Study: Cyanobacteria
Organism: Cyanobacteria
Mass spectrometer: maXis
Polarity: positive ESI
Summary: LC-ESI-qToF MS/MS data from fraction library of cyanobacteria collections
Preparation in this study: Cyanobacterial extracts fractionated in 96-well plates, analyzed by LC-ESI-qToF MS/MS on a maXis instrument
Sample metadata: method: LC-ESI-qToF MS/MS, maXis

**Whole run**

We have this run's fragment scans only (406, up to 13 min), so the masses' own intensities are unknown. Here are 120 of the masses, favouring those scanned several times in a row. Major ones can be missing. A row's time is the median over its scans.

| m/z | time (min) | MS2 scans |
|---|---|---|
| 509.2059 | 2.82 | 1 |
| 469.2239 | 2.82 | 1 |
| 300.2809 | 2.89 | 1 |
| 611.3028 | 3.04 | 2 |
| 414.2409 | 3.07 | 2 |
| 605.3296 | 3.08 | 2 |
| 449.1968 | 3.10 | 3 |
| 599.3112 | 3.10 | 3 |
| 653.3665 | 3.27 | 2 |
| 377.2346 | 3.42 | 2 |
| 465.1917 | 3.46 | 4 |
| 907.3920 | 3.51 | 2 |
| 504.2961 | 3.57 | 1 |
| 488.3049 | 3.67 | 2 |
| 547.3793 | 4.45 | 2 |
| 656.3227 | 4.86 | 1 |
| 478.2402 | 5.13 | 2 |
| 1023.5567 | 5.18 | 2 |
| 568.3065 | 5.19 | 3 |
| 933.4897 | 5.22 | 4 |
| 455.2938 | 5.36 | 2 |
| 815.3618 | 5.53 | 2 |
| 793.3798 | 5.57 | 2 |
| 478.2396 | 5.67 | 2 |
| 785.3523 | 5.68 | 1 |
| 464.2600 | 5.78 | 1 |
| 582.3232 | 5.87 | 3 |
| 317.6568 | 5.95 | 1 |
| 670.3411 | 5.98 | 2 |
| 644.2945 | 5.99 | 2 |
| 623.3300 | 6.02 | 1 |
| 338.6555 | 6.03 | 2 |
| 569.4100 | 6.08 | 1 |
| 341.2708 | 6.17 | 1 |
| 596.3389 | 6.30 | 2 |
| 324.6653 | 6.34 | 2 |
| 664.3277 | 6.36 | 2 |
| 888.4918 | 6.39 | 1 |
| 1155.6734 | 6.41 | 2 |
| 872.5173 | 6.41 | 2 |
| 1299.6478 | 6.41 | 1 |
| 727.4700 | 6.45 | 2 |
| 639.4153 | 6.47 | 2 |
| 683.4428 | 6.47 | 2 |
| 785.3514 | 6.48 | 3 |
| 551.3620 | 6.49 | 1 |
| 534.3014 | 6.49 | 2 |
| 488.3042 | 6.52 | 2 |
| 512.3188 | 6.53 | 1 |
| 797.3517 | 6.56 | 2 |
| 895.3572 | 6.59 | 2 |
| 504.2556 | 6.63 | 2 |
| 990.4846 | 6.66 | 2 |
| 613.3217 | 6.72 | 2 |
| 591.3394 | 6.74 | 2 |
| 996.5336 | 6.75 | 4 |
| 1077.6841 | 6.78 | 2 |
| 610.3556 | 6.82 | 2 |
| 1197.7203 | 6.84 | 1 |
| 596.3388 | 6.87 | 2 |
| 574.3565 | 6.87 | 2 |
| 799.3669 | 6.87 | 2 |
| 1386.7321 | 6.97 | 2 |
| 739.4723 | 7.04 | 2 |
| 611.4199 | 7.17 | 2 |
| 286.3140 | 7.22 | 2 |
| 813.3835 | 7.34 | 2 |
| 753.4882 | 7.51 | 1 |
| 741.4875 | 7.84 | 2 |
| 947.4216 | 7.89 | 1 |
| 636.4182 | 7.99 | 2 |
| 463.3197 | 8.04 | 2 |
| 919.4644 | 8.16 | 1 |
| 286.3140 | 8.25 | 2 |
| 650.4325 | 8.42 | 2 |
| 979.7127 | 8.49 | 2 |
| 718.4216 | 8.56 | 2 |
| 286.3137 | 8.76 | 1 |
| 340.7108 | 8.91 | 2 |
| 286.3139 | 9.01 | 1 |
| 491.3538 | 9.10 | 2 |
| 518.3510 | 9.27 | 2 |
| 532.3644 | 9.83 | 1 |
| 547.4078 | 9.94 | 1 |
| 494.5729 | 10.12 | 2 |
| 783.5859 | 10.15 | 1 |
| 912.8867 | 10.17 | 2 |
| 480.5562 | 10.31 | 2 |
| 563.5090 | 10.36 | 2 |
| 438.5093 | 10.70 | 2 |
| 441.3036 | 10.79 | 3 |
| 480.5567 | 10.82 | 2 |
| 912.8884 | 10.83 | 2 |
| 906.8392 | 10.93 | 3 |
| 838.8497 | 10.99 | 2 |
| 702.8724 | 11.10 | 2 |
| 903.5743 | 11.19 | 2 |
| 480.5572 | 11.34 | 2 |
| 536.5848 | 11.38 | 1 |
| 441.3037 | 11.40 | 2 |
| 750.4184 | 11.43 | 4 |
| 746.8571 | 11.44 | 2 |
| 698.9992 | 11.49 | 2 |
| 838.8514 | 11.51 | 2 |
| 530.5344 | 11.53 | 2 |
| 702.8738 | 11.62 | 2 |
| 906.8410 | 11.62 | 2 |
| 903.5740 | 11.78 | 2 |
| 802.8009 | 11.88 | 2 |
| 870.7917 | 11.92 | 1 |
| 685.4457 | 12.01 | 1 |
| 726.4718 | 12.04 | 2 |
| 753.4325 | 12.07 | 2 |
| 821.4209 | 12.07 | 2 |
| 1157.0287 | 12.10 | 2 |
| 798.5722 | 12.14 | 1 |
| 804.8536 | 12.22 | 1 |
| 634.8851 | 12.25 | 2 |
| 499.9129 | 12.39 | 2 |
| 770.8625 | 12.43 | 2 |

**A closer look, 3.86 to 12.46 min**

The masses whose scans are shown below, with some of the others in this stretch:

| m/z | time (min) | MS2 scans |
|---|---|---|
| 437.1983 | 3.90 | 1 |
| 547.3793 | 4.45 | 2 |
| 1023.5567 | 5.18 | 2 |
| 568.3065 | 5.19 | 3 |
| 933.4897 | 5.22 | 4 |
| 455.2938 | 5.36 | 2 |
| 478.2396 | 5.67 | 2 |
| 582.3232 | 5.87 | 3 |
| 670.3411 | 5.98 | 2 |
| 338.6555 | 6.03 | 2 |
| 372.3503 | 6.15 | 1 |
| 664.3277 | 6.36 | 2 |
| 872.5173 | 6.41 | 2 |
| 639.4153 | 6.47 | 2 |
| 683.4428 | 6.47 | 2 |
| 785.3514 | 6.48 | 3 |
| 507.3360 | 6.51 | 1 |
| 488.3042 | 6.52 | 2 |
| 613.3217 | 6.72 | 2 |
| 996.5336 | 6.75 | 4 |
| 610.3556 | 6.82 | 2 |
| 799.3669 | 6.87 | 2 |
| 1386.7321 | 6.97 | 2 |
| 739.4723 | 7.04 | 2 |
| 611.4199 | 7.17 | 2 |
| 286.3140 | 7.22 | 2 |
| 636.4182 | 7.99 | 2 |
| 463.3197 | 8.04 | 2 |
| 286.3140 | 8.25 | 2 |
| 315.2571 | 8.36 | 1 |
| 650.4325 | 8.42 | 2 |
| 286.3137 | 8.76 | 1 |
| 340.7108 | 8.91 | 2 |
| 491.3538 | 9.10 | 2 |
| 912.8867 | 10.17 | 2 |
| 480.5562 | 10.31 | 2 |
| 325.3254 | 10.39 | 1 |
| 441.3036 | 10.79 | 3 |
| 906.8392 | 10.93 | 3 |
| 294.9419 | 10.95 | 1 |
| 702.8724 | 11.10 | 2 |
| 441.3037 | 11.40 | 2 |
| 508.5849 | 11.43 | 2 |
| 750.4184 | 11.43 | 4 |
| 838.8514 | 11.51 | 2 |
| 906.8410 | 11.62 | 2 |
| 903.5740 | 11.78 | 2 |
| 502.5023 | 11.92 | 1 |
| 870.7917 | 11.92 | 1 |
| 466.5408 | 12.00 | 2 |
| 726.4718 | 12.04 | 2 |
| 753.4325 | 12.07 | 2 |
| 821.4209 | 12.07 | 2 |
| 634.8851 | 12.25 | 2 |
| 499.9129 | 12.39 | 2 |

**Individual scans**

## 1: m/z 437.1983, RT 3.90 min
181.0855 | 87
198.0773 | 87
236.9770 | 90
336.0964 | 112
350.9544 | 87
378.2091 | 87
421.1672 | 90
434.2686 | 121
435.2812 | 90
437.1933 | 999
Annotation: Best ion formula, uncertain: C24H30NaO6+. This ion alone may not settle the call.

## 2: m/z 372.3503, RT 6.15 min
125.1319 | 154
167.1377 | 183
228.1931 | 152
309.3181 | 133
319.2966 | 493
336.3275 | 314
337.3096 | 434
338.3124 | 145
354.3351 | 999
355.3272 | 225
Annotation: Best ion formula, uncertain: C22H46NO3+.
Candidates for C22H42O3 [M+NH4]+, with the chance of each:
0.07 22-oxo-docosanoate, O=CCCCCCCCCCCCCCCCCCCCCC(=O)O
0.06 18-[(2R,3S)-3-ethyloxiran-2-yl]octadecanoic acid, CCC1OC1CCCCCCCCCCCCCCCCCC(=O)O
0.03 12-(3-octyloxiran-2-yl)dodecanoic acid, CCCCCCCCC1OC1CCCCCCCCCCCC(=O)O
0.84 other
Assigned peaks:
354.3351: C22H44NO2+
337.3096: C22H41O2+
336.3275: C22H42NO+
319.2966: C22H39O+
309.3181: C21H41O+
228.1931: C13H26NO2+
125.1319: C9H17+

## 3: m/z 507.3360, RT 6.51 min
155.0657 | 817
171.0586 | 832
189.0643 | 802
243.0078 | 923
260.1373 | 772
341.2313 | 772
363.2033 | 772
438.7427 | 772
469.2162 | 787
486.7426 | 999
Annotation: Best ion formula, uncertain: C29H47O7+. This scan alone may not settle the call.

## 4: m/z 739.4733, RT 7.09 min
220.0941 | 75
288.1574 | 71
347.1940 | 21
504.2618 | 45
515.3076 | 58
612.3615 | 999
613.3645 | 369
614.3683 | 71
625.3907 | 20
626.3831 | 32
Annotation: Best ion formula, uncertain: C41H63N4O8+. This scan alone may not settle the call.
Candidates for C41H62N4O8 [M+H]+, with the chance of each:
0.14 Tiahuramide B, C=CCCCC1OC(=O)C(C(C)CC)N(C)C(=O)C2CCCN2C(=O)C(Cc2ccccc2)OC(=O)C(C(C)C)N(C)C(=O)C(C(C)C)NC(=O)C1C
0.05 Antanapeptin B, C=CCCCC1OC(=O)C(C(C)CC)N(C)C(=O)C2CCCN2C(=O)C(C(C)C)OC(=O)C(Cc2ccccc2)N(C)C(=O)C(C(C)C)NC(=O)C1C
0.81 other
Assigned peaks:
504.2618: C27H38NO8+

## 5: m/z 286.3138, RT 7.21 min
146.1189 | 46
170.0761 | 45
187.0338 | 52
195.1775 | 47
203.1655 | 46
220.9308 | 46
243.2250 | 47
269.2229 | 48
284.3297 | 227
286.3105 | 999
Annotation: Best ion formula, uncertain: C18H40NO+. This scan alone may not settle the call.

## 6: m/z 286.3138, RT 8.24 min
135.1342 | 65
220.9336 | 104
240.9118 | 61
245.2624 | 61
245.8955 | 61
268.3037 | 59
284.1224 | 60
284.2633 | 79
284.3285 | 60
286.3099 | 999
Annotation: Best ion formula, uncertain: C18H40NO+. This scan alone may not settle the call.

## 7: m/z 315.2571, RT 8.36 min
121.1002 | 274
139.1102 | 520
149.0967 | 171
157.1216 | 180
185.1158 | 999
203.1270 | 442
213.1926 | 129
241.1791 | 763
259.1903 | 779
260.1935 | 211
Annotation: [M+H]+ of C18H34O4; best candidate, uncertain: Dibutyl sebacate, CCCCOC(=O)CCCCCCCCC(=O)OCCCC.
Candidates for C18H34O4 [M+H]+, with the chance of each:
0.62 Dibutyl sebacate, CCCCOC(=O)CCCCCCCCC(=O)OCCCC
0.38 other
Assigned peaks:
259.1903: C14H27O4+
241.1791: C14H25O3+
203.1270: C10H19O4+
185.1158: C10H17O3+
157.1216: C9H17O2+
149.0967: C10H13O+
139.1102: C9H15O+
121.1002: C9H13+

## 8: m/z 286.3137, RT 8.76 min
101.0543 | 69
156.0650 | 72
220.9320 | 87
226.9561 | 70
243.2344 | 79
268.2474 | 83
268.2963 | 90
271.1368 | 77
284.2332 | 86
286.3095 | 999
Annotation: Ion formula C18H40NO+; adduct and structure open. This scan alone may not settle the call.

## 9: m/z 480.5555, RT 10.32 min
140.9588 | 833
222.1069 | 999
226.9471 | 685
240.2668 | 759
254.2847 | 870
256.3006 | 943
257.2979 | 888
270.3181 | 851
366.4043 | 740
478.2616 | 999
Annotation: Best ion formula, uncertain: C33H70N+. This scan alone may not settle the call.

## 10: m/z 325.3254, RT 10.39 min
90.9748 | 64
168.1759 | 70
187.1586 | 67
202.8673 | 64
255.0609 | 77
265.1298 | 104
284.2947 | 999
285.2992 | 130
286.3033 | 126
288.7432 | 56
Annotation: Best ion formula, uncertain: C20H41N2O+. This scan alone may not settle the call.
Assigned peaks:
284.2947: C18H38NO+
168.1759: C11H22N+

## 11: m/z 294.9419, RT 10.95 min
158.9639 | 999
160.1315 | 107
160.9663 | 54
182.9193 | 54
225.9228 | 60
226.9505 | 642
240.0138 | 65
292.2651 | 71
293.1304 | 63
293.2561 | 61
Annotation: Reads as salt cluster ion.

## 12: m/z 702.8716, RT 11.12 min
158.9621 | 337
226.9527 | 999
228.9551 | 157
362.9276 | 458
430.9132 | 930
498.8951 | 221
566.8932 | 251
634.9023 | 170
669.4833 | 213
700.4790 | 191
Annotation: Reads as salt cluster ion (C10H6O16F6Na9+). This scan alone may not settle the call.

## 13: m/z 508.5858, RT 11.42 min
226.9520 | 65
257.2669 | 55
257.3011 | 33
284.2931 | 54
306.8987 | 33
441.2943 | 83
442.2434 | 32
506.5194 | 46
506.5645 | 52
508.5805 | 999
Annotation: Best ion formula, uncertain: C35H74N+. This scan alone may not settle the call.

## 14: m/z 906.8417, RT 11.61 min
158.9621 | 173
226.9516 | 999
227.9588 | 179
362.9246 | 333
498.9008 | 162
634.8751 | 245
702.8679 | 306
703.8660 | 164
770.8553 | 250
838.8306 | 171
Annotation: Best ion formula, uncertain: C57H112NO6+. This scan alone may not settle the call. Some main peaks are unassigned, so the spectrum may be mixed.

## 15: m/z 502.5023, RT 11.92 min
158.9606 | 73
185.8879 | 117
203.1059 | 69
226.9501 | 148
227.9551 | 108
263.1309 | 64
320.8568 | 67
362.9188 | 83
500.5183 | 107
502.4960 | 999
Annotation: Best ion formula, uncertain: C32H65NNaO+. This ion alone may not settle the call.

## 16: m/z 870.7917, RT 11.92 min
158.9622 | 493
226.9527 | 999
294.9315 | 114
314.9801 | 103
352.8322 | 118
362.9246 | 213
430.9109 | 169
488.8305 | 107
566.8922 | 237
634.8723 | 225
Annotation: Best ion formula, uncertain: C56H104NO5+. This ion alone may not settle the call. Some main peaks are unassigned, so the spectrum may be mixed.

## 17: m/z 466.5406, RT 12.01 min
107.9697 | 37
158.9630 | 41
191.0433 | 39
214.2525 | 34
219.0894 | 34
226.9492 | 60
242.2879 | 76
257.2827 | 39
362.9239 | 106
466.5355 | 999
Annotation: Best ion formula, uncertain: C32H68N+. This scan alone may not settle the call.

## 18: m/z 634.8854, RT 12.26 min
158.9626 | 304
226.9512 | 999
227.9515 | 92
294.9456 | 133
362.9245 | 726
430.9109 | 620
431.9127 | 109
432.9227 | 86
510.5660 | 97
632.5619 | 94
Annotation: Reads as inorganic or metal-containing ion.

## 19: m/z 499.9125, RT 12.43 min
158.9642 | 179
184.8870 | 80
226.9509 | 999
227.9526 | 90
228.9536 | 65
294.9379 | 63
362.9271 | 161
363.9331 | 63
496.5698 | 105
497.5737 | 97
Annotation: Reads as inorganic or metal-containing ion.

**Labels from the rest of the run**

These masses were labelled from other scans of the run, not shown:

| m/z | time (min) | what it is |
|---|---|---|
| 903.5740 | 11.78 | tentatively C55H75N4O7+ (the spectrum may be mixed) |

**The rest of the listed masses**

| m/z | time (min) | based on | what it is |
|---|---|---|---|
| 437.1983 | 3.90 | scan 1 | tentatively C24H30NaO6+ |
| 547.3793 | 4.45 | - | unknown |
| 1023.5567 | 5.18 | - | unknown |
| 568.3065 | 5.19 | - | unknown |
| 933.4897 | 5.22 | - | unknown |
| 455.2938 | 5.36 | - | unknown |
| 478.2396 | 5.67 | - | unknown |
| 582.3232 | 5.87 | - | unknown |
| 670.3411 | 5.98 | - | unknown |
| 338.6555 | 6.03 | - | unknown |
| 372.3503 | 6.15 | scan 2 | tentatively C22H46NO3+ |
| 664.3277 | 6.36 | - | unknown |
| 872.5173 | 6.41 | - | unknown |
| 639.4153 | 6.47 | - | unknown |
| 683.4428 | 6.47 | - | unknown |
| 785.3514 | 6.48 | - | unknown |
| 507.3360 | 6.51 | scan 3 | tentatively C29H47O7+ |
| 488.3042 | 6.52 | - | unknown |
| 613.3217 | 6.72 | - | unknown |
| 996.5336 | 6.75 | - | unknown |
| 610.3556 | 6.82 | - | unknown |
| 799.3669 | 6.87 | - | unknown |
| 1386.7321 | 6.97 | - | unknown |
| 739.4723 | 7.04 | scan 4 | tentatively C41H63N4O8+ |
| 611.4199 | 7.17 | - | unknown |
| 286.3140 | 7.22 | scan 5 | tentatively C18H40NO+ |
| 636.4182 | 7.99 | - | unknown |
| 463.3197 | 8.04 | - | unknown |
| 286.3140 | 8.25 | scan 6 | tentatively C18H40NO+ |
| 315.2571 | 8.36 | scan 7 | tentatively Dibutyl sebacate, C18H34O4 [M+H]+, usually a lab contaminant |
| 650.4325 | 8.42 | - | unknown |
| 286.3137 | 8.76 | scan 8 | probably C18H40NO+ |
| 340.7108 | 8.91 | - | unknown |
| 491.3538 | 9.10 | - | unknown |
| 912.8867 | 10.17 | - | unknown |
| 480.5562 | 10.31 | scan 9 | tentatively C33H70N+ |
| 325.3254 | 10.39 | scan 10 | tentatively C20H41N2O+ |
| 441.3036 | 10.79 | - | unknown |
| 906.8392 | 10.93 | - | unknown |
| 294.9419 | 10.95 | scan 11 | probably a salt cluster ion |
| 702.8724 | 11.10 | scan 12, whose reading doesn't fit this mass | unknown |
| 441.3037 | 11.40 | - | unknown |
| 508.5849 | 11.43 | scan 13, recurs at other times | tentatively C35H74N+ (perhaps background, or a peak's tail) |
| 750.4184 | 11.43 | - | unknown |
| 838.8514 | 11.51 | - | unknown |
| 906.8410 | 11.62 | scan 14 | tentatively C57H112NO6+ (the spectrum may be mixed) |
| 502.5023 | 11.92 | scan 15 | tentatively C32H65NNaO+ |
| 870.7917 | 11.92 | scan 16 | tentatively C56H104NO5+ (the spectrum may be mixed) |
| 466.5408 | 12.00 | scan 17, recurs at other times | tentatively C32H68N+ (perhaps background, or a peak's tail) |
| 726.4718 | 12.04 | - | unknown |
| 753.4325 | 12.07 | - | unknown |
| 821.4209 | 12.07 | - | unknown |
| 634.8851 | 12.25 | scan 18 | probably an inorganic or metal-containing ion |
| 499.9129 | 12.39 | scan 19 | probably an inorganic or metal-containing ion |